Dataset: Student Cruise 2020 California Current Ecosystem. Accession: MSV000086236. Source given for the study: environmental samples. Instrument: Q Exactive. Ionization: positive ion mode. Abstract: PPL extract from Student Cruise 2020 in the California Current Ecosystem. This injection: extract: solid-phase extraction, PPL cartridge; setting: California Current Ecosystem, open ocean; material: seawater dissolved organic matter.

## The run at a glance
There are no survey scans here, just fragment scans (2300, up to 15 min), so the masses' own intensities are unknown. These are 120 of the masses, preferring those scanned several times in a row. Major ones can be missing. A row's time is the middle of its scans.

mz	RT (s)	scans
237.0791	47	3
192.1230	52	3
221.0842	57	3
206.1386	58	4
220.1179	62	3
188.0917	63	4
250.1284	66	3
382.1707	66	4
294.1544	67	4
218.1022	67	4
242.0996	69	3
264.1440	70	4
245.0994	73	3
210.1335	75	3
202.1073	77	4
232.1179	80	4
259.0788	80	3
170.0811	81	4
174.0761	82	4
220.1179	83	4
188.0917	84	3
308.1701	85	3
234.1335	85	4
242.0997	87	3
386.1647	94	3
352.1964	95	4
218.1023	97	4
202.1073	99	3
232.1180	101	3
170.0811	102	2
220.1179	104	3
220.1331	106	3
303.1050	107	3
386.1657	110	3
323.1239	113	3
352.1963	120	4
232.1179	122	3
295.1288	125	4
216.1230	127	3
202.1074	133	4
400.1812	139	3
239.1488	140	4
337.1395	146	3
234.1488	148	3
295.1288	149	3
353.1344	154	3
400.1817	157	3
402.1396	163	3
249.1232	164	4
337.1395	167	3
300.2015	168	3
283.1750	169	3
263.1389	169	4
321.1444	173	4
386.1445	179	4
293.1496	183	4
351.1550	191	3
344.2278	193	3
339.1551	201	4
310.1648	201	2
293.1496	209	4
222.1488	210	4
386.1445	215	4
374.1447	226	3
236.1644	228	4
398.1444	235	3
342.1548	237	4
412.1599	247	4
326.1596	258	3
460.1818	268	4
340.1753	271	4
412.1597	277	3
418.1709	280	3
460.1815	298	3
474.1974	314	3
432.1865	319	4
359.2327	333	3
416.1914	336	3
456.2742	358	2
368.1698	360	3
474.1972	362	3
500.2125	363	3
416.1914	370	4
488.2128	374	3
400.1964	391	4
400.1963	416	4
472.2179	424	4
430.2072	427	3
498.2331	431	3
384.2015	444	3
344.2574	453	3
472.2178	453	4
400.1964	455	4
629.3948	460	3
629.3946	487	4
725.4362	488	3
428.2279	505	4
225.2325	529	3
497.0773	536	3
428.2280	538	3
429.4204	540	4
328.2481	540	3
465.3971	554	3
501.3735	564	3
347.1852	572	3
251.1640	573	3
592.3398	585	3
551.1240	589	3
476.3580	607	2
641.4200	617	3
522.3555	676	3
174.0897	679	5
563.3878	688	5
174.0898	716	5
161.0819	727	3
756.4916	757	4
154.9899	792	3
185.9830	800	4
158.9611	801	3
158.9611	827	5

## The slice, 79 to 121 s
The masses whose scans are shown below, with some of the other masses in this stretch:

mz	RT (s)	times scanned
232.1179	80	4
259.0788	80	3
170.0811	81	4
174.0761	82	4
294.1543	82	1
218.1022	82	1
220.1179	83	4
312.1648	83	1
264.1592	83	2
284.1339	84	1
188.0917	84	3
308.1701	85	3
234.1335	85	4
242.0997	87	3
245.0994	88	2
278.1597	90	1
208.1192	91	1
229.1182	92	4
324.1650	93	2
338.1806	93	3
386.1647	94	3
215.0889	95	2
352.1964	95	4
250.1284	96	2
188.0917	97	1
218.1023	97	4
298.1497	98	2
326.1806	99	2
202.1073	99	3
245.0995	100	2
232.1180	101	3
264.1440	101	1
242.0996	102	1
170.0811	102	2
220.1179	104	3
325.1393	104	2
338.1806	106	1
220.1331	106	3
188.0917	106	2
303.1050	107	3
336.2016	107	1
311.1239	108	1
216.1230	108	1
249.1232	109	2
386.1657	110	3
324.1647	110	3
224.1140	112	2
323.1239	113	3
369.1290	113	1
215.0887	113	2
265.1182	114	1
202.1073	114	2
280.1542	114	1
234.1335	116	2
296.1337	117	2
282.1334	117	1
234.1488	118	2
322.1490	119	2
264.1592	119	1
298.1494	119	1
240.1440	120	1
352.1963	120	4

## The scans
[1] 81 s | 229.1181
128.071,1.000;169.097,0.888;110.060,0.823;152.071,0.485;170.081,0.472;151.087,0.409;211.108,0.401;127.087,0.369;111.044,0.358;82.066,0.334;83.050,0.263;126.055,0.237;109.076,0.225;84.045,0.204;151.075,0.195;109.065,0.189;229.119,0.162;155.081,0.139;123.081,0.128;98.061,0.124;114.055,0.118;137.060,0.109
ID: The ion is C10H17N2O4+. (p = 1.00).
Annotated peaks: 229.119 precursor | 211.108 C10H15N2O3+ (H2O lost) | 170.081 C8H12NO3+ (C2H5NO lost) | 169.097 C8H13N2O2+ (C2H4O2 lost) | 155.081 C7H11N2O2+ (C3H6O2 lost) | 152.071 C8H10NO2+ (C2H7NO2 lost) | 151.087 C8H11N2O+ (C2H6O3 lost) | 151.075 C9H11O2+ (CH6N2O2 lost) | 137.060 C8H9O2+ (C2H8N2O2 lost) | 128.071 C6H10NO2+ (C4H7NO2 lost) | 127.087 C6H11N2O+ (C4H6O3 lost) | 126.055 C6H8NO2+ (C4H9NO2 lost) | 123.081 C8H11O+ (C2H6N2O3 lost) | 114.055 C5H8NO2+ (C5H9NO2 lost) | 111.044 C6H7O2+ (C4H10N2O2 lost) | 110.060 C6H8NO+ (C4H9NO3 lost) | 109.076 C6H9N2+ (C4H8O4 lost) | 109.065 C7H9O+ (C3H8N2O3 lost) | 98.061 C5H8NO+ (C5H9NO3 lost) | 84.045 C4H6NO+ (C6H11NO3 lost) | 83.050 C5H7O+ (C5H10N2O3 lost) | 82.066 C5H8N+ (C5H9NO4 lost)

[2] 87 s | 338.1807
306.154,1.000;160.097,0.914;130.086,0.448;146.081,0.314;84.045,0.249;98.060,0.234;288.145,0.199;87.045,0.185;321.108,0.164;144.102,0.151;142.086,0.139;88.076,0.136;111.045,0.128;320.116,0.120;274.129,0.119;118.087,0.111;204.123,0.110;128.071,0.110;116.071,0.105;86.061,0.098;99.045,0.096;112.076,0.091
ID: Likely formula C14H27NO8 ([M+H]+, ion C14H28NO8+). (p = 0.96). Likely class: Organooxygen compounds.
Annotated peaks: 288.145 C13H22NO6+ | 274.129 C12H20NO6+ | 204.123 C9H18NO4+ (C5H10O4 lost) | 160.097 C7H14NO3+ (C7H14O5 lost) | 146.081 C6H12NO3+ (C8H16O5 lost) | 144.102 C7H14NO2+ (C7H14O6 lost) | 142.086 C7H12NO2+ (C7H16O6 lost) | 130.086 C6H12NO2+ | 128.071 C6H10NO2+ | 118.087 C5H12NO2+ | 116.071 C5H10NO2+ | 112.076 C6H10NO+ | 111.045 C6H7O2+ | 99.045 C5H7O2+ | 98.060 C5H8NO+ | 88.076 C4H10NO+ | 87.045 C4H7O2+ | 86.061 C4H8NO+ | 84.045 C4H6NO+

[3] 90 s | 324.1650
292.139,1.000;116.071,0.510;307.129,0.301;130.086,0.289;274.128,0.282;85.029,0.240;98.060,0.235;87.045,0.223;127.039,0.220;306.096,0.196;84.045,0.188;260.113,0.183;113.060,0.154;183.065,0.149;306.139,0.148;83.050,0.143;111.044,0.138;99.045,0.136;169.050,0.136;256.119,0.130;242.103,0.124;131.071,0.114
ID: Likely formula C13H25NO8 ([M+H]+, ion C13H26NO8+). This scan alone may not settle the call. (p = 0.89).
Annotated peaks: 292.139 C12H22NO7+ (CH4O lost) | 260.113 C11H18NO6+ | 256.119 C12H18NO5+ | 242.103 C11H16NO5+ | 169.050 C8H9O4+ | 131.071 C6H11O3+ (C7H15NO5 lost) | 130.086 C6H12NO2+ (C7H14O6 lost) | 127.039 C6H7O3+ | 116.071 C5H10NO2+ | 113.060 C6H9O2+ | 111.044 C6H7O2+ | 99.045 C5H7O2+ | 98.060 C5H8NO+ | 87.045 C4H7O2+ | 85.029 C4H5O2+ | 84.045 C4H6NO+ | 83.050 C5H7O+

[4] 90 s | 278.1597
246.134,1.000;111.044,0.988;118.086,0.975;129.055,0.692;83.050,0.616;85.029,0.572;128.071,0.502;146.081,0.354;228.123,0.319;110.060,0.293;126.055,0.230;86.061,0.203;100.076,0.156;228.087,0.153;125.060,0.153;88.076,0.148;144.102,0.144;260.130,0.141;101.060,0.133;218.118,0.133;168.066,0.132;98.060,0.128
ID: Fragments are those of a acylcarnitine. Mass fits CAR 5:0;O2, C12H23NO6, as [M+H]+. The places of the oxygens and of any double bond are not determined.
Annotated peaks: 246.134 C11H20NO5+ (CH4O lost) | 228.123 C11H18NO4+ | 146.081 C6H12NO3+ (C6H12O3 lost) | 144.102 C7H14NO2+ (C5H10O4 lost) | 129.055 C6H9O3+ (C6H15NO3 lost) | 128.071 C6H10NO2+ (C6H14O4 lost) | 126.055 C6H8NO2+ | 125.060 C7H9O2+ | 118.086 C5H12NO2+ (C7H12O4 lost) | 111.044 C6H7O2+ | 110.060 C6H8NO+ | 101.060 C5H9O2+ (C7H15NO4 lost) | 100.076 C5H10NO+ (C7H14O5 lost) | 98.060 C5H8NO+ (C7H16O5 lost) | 88.076 C4H10NO+ (C8H14O5 lost) | 86.061 C4H8NO+ (C8H16O5 lost) | 85.029 C4H5O2+ (C8H19NO4 lost) | 83.050 C5H7O+ (C7H17NO5 lost)

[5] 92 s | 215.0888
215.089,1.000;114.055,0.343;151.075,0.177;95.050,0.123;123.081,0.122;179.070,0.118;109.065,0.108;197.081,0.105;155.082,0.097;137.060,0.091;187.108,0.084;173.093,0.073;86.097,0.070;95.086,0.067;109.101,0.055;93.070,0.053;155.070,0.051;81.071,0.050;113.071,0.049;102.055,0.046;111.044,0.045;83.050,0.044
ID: By mass alone: 155.082 C7H11N2O2+, 113.071 C5H9N2O+.

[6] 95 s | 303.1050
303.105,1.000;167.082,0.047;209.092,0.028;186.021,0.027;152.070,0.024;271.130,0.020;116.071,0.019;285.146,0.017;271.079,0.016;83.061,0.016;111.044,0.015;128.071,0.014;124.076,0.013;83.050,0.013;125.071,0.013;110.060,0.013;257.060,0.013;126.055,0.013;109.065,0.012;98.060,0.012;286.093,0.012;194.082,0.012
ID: Best ion formula, uncertain: C11H20NaO8+. Another ion of the same compound would help confirm this.

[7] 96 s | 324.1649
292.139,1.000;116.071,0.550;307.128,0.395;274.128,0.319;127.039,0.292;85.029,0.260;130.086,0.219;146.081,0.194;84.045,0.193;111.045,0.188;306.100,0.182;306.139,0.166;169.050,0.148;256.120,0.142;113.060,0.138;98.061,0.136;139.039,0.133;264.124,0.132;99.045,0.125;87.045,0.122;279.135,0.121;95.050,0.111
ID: Likely formula C13H25NO8 ([M+H]+, ion C13H26NO8+). This scan alone may not settle the call. (p = 0.72).
Annotated peaks: 292.139 C12H22NO7+ (CH4O lost) | 256.120 C12H18NO5+ | 169.050 C8H9O4+ | 146.081 C6H12NO3+ (C7H14O5 lost) | 139.039 C7H7O3+ | 130.086 C6H12NO2+ (C7H14O6 lost) | 127.039 C6H7O3+ | 116.071 C5H10NO2+ | 113.060 C6H9O2+ | 111.045 C6H7O2+ | 99.045 C5H7O2+ | 98.061 C5H8NO+ | 95.050 C6H7O+ | 87.045 C4H7O2+ | 85.029 C4H5O2+ | 84.045 C4H6NO+

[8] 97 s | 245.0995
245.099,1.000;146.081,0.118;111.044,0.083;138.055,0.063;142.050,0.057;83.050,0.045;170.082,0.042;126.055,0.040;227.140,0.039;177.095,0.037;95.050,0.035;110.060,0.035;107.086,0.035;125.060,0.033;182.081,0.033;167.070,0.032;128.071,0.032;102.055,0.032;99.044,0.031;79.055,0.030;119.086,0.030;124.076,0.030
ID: By mass alone: 170.082 C8H12NO3+, 138.055 C7H8NO2+, 128.071 C6H10NO2+, 126.055 C6H8NO2+, 124.076 C7H10NO+, 119.086 C9H11+, 110.060 C6H8NO+, 107.086 C8H11+, 102.055 C4H8NO2+, 95.050 C6H7O+, 83.050 C5H7O+, 79.055 C6H7+.

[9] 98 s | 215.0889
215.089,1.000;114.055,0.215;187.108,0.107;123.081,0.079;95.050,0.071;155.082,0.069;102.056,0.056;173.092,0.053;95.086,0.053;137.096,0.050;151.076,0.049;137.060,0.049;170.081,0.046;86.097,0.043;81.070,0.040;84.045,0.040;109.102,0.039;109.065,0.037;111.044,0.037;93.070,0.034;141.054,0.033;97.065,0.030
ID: By mass alone: 155.082 C7H11N2O2+, 84.045 C4H6NO+. Often a marker: 84.045 (glutamate or glutamine fragment); isomers are possible.

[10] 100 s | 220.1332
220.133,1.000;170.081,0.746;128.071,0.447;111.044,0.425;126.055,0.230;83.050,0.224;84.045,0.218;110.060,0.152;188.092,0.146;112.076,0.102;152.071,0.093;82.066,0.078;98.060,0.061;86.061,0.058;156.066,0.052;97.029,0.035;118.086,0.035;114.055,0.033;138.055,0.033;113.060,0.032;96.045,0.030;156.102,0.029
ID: Likely formula C13H17NO2 ([M+H]+, ion C13H18NO2+). (p = 0.79).
Annotated peaks: 220.133 precursor | 152.071 C8H10NO2+ (C5H8 lost) | 138.055 C7H8NO2+ (C6H10 lost) | 128.071 C6H10NO2+ (C7H8 lost) | 126.055 C6H8NO2+ (C7H10 lost) | 118.086 C5H12NO2+ (C8H6 lost) | 114.055 C5H8NO2+ (C8H10 lost) | 113.060 C6H9O2+ (C7H9N lost) | 112.076 C6H10NO+ (C7H8O lost) | 111.044 C6H7O2+ (C7H11N lost) | 110.060 C6H8NO+ (C7H10O lost) | 98.060 C5H8NO+ (C8H10O lost) | 97.029 C5H5O2+ (C8H13N lost) | 96.045 C5H6NO+ (C8H12O lost) | 86.061 C4H8NO+ (C9H10O lost) | 84.045 C4H6NO+ (C9H12O lost) | 83.050 C5H7O+ (C8H11NO lost) | 82.066 C5H8N+ (C8H10O2 lost)

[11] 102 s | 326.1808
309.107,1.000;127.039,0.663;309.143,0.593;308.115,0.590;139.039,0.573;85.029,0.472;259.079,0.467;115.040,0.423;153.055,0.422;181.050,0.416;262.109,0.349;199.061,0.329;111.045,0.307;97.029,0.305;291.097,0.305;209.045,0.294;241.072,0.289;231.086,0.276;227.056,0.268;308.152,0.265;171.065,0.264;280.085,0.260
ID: Best ion formula, uncertain: C13H28NO8+. This spectrum alone may not be enough to confirm it.

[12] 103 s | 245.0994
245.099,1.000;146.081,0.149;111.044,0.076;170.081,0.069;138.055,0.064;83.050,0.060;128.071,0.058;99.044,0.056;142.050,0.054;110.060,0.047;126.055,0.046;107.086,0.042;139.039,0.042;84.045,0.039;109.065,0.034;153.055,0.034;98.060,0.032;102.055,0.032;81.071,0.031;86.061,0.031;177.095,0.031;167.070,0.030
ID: By mass alone: 170.081 C8H12NO3+, 128.071 C6H10NO2+, 126.055 C6H8NO2+, 110.060 C6H8NO+, 109.065 C7H9O+, 107.086 C8H11+, 102.055 C4H8NO2+, 98.060 C5H8NO+, 86.061 C4H8NO+, 84.045 C4H6NO+, 83.050 C5H7O+, 81.071 C6H9+. Often a marker: 84.045 (glutamate or glutamine fragment); isomers are possible.

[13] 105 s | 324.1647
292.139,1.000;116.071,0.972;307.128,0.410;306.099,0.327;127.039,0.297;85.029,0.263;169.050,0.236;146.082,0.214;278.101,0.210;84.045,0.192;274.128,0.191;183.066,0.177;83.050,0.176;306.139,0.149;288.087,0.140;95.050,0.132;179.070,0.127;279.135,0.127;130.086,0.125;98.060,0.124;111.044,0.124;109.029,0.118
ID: Mass differences fit CH4O to 292.139. By mass alone: 146.082 C6H12NO3+, 130.086 C6H12NO2+, 127.039 C6H7O3+, 116.071 C5H10NO2+, 111.044 C6H7O2+, 109.029 C6H5O2+, 98.060 C5H8NO+, 95.050 C6H7O+, 85.029 C4H5O2+, 84.045 C4H6NO+, 83.050 C5H7O+. Often a marker: 84.045 (glutamate or glutamine fragment); isomers are possible.

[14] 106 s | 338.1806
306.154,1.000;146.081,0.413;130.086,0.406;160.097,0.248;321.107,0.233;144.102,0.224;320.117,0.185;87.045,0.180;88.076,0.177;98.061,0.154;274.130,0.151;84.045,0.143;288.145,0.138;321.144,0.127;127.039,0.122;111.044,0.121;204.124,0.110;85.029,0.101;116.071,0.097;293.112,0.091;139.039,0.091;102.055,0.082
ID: Likely formula C14H27NO8 ([M+H]+, ion C14H28NO8+). (p = 0.96). Likely class: Organooxygen compounds.
Annotated peaks: 288.145 C13H22NO6+ | 204.124 C9H18NO4+ (C5H10O4 lost) | 160.097 C7H14NO3+ (C7H14O5 lost) | 146.081 C6H12NO3+ (C8H16O5 lost) | 144.102 C7H14NO2+ (C7H14O6 lost) | 139.039 C7H7O3+ | 130.086 C6H12NO2+ | 127.039 C6H7O3+ | 116.071 C5H10NO2+ | 111.044 C6H7O2+ | 102.055 C4H8NO2+ | 98.061 C5H8NO+ | 88.076 C4H10NO+ | 87.045 C4H7O2+ | 85.029 C4H5O2+ | 84.045 C4H6NO+

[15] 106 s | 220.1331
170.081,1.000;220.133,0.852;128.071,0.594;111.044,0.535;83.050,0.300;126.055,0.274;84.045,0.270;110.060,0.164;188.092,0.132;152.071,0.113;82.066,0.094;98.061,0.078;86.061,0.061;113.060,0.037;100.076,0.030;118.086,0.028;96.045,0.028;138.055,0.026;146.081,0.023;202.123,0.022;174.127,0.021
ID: Likely formula C13H17NO2 ([M+H]+, ion C13H18NO2+). (p = 0.78).
Annotated peaks: 220.133 precursor | 152.071 C8H10NO2+ (C5H8 lost) | 128.071 C6H10NO2+ (C7H8 lost) | 126.055 C6H8NO2+ (C7H10 lost) | 111.044 C6H7O2+ (C7H11N lost) | 110.060 C6H8NO+ (C7H10O lost) | 98.061 C5H8NO+ (C8H10O lost) | 86.061 C4H8NO+ (C9H10O lost) | 84.045 C4H6NO+ (C9H12O lost) | 83.050 C5H7O+ (C8H11NO lost) | 82.066 C5H8N+ (C8H10O2 lost)

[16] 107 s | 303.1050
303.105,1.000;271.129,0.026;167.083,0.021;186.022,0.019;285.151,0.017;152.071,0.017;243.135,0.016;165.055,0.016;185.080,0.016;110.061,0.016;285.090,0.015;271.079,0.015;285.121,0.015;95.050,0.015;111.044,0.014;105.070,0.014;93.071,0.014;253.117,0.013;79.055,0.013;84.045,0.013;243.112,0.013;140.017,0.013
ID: Best ion formula, uncertain: C11H20NaO8+. Another ion of the same compound would help confirm this.

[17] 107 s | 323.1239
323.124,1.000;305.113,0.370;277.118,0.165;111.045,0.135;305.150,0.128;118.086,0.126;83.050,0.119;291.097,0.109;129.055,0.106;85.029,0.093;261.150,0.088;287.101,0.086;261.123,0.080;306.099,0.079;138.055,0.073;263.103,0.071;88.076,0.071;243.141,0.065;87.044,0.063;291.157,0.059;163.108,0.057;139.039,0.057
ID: Best ion formula, uncertain: C15H19N2O6+. (p = 0.84).
Annotated peaks: 323.124 precursor | 277.118 C14H17N2O4+ (CH2O2 lost) | 263.103 C13H15N2O4+ (C2H4O2 lost) | 139.039 C7H7O3+ (C8H12N2O3 lost) | 138.055 C7H8NO2+ (C8H11NO4 lost) | 129.055 C6H9O3+ (C9H10N2O3 lost) | 118.086 C5H12NO2+ | 111.045 C6H7O2+ | 88.076 C4H10NO+ | 87.044 C4H7O2+ | 85.029 C4H5O2+ | 83.050 C5H7O+

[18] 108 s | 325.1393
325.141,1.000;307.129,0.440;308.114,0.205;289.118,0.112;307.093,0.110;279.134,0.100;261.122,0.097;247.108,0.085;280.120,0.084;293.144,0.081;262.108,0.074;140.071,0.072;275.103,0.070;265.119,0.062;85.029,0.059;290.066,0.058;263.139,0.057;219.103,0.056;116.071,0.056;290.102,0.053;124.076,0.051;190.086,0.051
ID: Likely formula C15H20N2O6 ([M+H]+, ion C15H21N2O6+). (p = 0.86).
Annotated peaks: 325.141 precursor | 308.114 C15H18NO6+ (NH3 lost) | 307.129 C15H19N2O5+ (H2O lost) | 290.102 C15H16NO5+ (H2O + NH3 lost) | 279.134 C14H19N2O4+ (CH2O2 lost) | 275.103 C14H15N2O4+ | 265.119 C13H17N2O4+ (C2H4O2 lost) | 263.139 C14H19N2O3+ (CH2O3 lost) | 262.108 C14H16NO4+ (CH5NO2 lost) | 247.108 C13H15N2O3+ (C2H6O3 lost) | 219.103 C13H15O3+ (C2H6N2O3 lost) | 190.086 C11H12NO2+ (C4H9NO4 lost) | 140.071 C7H10NO2+ (C8H11NO4 lost) | 124.076 C7H10NO+ | 116.071 C5H10NO2+ | 85.029 C4H5O2+

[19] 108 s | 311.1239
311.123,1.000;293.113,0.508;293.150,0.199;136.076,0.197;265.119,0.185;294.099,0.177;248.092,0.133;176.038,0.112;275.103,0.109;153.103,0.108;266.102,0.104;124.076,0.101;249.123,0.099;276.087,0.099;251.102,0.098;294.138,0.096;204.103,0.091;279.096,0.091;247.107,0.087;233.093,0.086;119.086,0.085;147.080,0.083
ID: Tentatively NC(=O)CCC(NC(Cc1ccc(O)cc1)C(=O)O)C(=O)O or a related isomer (C14H18N2O6, [M+H]+). (p = 0.53). Likely class: Carboxylic acids and derivatives.
Chance of each structure for C14H18N2O6 [M+H]+: NC(=O)CCC(NC(Cc1ccc(O)cc1)C(=O)O)C(=O)O (0.17) | none of these (0.83)
Annotated peaks: 311.123 precursor | 294.099 C14H16NO6+ (NH3 lost) | 293.113 C14H17N2O5+ (H2O lost) | 276.087 C14H14NO5+ (H2O + NH3 lost) | 275.103 C14H15N2O4+ (2 H2O lost) | 265.119 C13H17N2O4+ (CH2O2 lost) | 248.092 C13H14NO4+ (CH5NO2 lost) | 247.107 C13H15N2O3+ (CH2O2 + H2O lost) | 233.093 C12H13N2O3+ (C2H6O3 lost) | 204.103 C12H14NO2+ (C2H5NO4 lost) | 153.103 C8H13N2O+ (C6H6O5 lost) | 147.080 C10H11O+ (C4H8N2O5 lost) | 136.076 C8H10NO+ (C6H9NO5 lost) | 124.076 C7H10NO+ (C7H9NO5 lost) | 119.086 C9H11+ (C5H8N2O6 lost)

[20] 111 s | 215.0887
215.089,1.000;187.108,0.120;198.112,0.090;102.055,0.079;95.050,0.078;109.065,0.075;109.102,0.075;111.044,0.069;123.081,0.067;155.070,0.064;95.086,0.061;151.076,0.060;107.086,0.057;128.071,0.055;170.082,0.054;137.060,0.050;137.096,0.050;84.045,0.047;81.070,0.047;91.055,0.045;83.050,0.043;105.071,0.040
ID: By mass alone: 170.082 C8H12NO3+, 105.071 C8H9+, 91.055 C7H7+. Often a marker: 91.055 (benzyl or tropylium); isomers are possible.

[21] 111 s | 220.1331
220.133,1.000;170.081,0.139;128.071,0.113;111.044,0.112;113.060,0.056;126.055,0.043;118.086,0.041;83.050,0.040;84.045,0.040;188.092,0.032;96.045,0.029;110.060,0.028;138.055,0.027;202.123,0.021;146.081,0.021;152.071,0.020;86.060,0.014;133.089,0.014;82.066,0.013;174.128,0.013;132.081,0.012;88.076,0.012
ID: Likely formula C13H17NO2 ([M+H]+, ion C13H18NO2+). (p = 0.78).
Annotated peaks: 220.133 precursor | 202.123 C13H16NO+ (H2O lost) | 174.128 C12H16N+ (CH2O2 lost) | 152.071 C8H10NO2+ (C5H8 lost) | 138.055 C7H8NO2+ (C6H10 lost) | 132.081 C9H10N+ (C4H8O2 lost) | 128.071 C6H10NO2+ (C7H8 lost) | 126.055 C6H8NO2+ (C7H10 lost) | 118.086 C5H12NO2+ (C8H6 lost) | 113.060 C6H9O2+ (C7H9N lost) | 111.044 C6H7O2+ (C7H11N lost) | 110.060 C6H8NO+ (C7H10O lost) | 96.045 C5H6NO+ (C8H12O lost) | 88.076 C4H10NO+ (C9H8O lost) | 86.060 C4H8NO+ (C9H10O lost) | 84.045 C4H6NO+ (C9H12O lost) | 83.050 C5H7O+ (C8H11NO lost) | 82.066 C5H8N+ (C8H10O2 lost)

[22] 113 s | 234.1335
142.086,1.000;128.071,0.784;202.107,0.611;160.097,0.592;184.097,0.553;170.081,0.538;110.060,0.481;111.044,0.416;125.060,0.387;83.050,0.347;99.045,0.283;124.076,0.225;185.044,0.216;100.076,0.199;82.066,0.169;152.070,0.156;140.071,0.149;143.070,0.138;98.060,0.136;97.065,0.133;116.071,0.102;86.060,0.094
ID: Tentatively N-(4-hydroxy-2,5-dimethoxy-6-methyloxan-3-yl)acetamide, COC1OC(C)C(OC)C(O)C1NC(C)=O or a related isomer (C10H19NO5, [M+H]+). (p = 0.51). Likely class: Organooxygen compounds.
Annotated peaks: 202.107 C9H16NO4+ (CH4O lost) | 184.097 C9H14NO3+ | 170.081 C8H12NO3+ | 160.097 C7H14NO3+ (C3H6O2 lost) | 152.070 C8H10NO2+ | 143.070 C7H11O3+ (C3H9NO2 lost) | 142.086 C7H12NO2+ (C3H8O3 lost) | 140.071 C7H10NO2+ | 128.071 C6H10NO2+ (C4H10O3 lost) | 125.060 C7H9O2+ | 124.076 C7H10NO+ | 116.071 C5H10NO2+ (C5H10O3 lost) | 111.044 C6H7O2+ | 110.060 C6H8NO+ | 100.076 C5H10NO+ (C5H10O4 lost) | 99.045 C5H7O2+ (C5H13NO3 lost) | 98.060 C5H8NO+ (C5H12O4 lost) | 97.065 C6H9O+ (C4H11NO4 lost) | 86.060 C4H8NO+ (C6H12O4 lost) | 83.050 C5H7O+ (C5H13NO4 lost) | 82.066 C5H8N+ (C5H12O5 lost)

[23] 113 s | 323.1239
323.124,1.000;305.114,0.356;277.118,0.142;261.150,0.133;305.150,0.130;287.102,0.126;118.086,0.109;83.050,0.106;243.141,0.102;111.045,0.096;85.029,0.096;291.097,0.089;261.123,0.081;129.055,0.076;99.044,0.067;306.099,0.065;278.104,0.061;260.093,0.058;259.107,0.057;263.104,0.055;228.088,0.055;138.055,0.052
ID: Best ion formula, uncertain: C15H19N2O6+. (p = 0.87).
Annotated peaks: 323.124 precursor | 305.114 C15H17N2O5+ (H2O lost) | 291.097 C14H15N2O5+ (CH4O lost) | 277.118 C14H17N2O4+ (CH2O2 lost) | 263.104 C13H15N2O4+ (C2H4O2 lost) | 260.093 C14H14NO4+ (CH5NO2 lost) | 228.088 C10H14NO5+ (C5H5NO lost) | 138.055 C7H8NO2+ (C8H11NO4 lost) | 129.055 C6H9O3+ (C9H10N2O3 lost) | 118.086 C5H12NO2+ | 111.045 C6H7O2+ | 99.044 C5H7O2+ | 85.029 C4H5O2+ | 83.050 C5H7O+

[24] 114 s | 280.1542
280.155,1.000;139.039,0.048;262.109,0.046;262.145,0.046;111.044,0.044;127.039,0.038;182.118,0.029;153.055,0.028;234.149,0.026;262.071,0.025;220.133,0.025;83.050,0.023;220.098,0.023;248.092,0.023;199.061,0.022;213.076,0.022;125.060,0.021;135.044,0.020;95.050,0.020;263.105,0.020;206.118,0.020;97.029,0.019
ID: The ion is C15H22NO4+. (p = 1.00).
Annotated peaks: 280.155 precursor | 262.145 C15H20NO3+ (H2O lost) | 234.149 C14H20NO2+ (CH2O2 lost) | 220.133 C13H18NO2+ (C2H4O2 lost) | 220.098 C12H14NO3+ (C3H8O lost) | 206.118 C12H16NO2+ (C3H6O2 lost) | 182.118 C10H16NO2+ (C5H6O2 lost) | 153.055 C8H9O3+ (C7H13NO lost) | 139.039 C7H7O3+ (C8H15NO lost) | 135.044 C8H7O2+ (C7H15NO2 lost) | 127.039 C6H7O3+ (C9H15NO lost) | 125.060 C7H9O2+ (C8H13NO2 lost) | 111.044 C6H7O2+ (C9H15NO2 lost) | 97.029 C5H5O2+ (C10H17NO2 lost) | 95.050 C6H7O+ (C9H15NO3 lost) | 83.050 C5H7O+ (C10H15NO3 lost)

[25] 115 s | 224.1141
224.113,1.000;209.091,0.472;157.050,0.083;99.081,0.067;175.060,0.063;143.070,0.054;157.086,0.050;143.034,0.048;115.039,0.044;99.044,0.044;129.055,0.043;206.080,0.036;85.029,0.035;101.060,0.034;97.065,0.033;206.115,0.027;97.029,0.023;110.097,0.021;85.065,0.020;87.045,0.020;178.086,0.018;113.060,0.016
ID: By mass alone: 101.060 C5H9O2+.

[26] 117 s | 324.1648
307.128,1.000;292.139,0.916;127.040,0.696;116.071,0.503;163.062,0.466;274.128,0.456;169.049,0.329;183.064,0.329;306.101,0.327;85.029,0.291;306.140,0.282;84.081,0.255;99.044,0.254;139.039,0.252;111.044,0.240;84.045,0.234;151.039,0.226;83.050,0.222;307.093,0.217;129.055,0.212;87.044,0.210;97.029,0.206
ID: Mass differences fit CH4O to 292.139. By mass alone: 139.039 C7H7O3+, 129.055 C6H9O3+, 127.040 C6H7O3+, 116.071 C5H10NO2+, 111.044 C6H7O2+, 99.044 C5H7O2+, 97.029 C5H5O2+, 87.044 C4H7O2+, 85.029 C4H5O2+, 84.081 C5H10N+, 84.045 C4H6NO+, 83.050 C5H7O+. Often a marker: 84.081 (lysine or pipecolate immonium), 84.045 (glutamate or glutamine fragment); isomers are possible.

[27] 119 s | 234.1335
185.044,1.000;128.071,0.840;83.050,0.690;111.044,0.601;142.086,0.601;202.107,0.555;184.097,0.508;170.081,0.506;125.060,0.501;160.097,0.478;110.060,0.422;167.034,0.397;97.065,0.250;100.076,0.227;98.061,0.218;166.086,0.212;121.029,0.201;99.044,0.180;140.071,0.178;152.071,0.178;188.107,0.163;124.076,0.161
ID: The ion is C10H20NO5+. (p = 1.00). Likely class: Organooxygen compounds.
Annotated peaks: 202.107 C9H16NO4+ (CH4O lost) | 184.097 C9H14NO3+ | 170.081 C8H12NO3+ | 166.086 C9H12NO2+ | 160.097 C7H14NO3+ (C3H6O2 lost) | 152.071 C8H10NO2+ | 142.086 C7H12NO2+ (C3H8O3 lost) | 140.071 C7H10NO2+ | 128.071 C6H10NO2+ (C4H10O3 lost) | 125.060 C7H9O2+ | 124.076 C7H10NO+ | 121.029 C7H5O2+ | 111.044 C6H7O2+ | 110.060 C6H8NO+ | 100.076 C5H10NO+ (C5H10O4 lost) | 99.044 C5H7O2+ (C5H13NO3 lost) | 98.061 C5H8NO+ (C5H12O4 lost) | 97.065 C6H9O+ (C4H11NO4 lost) | 83.050 C5H7O+ (C5H13NO4 lost)

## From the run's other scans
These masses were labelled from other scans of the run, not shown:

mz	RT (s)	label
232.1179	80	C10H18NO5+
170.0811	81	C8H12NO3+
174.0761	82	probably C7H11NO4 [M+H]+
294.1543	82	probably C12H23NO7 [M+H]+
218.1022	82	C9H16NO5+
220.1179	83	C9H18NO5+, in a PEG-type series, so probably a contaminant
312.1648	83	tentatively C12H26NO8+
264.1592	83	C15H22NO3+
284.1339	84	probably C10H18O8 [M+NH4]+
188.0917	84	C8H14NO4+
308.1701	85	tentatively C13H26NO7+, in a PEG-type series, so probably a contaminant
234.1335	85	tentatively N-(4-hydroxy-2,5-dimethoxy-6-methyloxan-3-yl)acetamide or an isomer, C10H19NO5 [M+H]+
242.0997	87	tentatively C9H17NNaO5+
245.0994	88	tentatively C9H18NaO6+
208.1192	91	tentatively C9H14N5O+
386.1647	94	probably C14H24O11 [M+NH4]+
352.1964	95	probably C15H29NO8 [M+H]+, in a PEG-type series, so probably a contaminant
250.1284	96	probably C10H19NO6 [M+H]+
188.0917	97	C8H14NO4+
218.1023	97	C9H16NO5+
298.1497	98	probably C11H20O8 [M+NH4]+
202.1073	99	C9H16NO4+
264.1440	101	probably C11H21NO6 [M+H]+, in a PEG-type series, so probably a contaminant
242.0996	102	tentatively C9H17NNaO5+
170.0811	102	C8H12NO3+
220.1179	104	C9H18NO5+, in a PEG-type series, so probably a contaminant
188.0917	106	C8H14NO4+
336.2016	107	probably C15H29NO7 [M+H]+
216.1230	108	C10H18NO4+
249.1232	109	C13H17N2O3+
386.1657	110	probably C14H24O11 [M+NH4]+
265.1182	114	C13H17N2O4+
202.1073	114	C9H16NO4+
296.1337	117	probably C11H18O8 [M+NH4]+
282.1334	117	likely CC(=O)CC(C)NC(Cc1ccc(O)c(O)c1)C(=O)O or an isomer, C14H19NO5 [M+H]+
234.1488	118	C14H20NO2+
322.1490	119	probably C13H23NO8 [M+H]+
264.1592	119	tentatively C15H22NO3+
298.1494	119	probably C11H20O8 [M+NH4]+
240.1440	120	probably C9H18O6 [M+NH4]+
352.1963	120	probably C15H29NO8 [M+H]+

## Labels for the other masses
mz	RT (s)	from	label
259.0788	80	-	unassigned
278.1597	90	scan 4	CAR 5:0;O2, C12H23NO6 [M+H]+
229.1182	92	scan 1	C10H17N2O4+
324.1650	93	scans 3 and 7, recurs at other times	probably C13H25NO8 [M+H]+ (perhaps background, or a peak's tail)
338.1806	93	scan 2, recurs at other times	probably C14H27NO8 [M+H]+ (perhaps background, or a peak's tail)
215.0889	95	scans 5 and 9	unassigned
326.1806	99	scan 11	tentatively C13H28NO8+
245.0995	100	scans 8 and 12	unassigned
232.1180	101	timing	probably [M+H-H2O]+ of the molecule that gives 250.1284 (C10H19NO6)
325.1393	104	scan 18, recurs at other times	probably C15H20N2O6 [M+H]+ (perhaps background, or a peak's tail)
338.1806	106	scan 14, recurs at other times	probably C14H27NO8 [M+H]+ (perhaps background, or a peak's tail)
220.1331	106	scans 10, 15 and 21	probably C13H17NO2 [M+H]+
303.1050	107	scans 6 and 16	tentatively C11H20NaO8+
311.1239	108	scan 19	tentatively NC(=O)CCC(NC(Cc1ccc(O)cc1)C(=O)O)C(=O)O or an isomer, C14H18N2O6 [M+H]+
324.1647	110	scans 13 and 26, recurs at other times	unassigned (perhaps background, or a peak's tail)
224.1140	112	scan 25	unassigned
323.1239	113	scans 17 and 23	tentatively C15H19N2O6+
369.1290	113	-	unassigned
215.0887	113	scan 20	unassigned
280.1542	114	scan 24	C15H22NO4+
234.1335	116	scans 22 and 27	tentatively N-(4-hydroxy-2,5-dimethoxy-6-methyloxan-3-yl)acetamide or an isomer, C10H19NO5 [M+H]+

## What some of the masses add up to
- At 96 s, 2 masses probably come from one molecule, C10H19NO6: 250.1284 [M+H]+ and 232.1180 [M+H-H2O]+.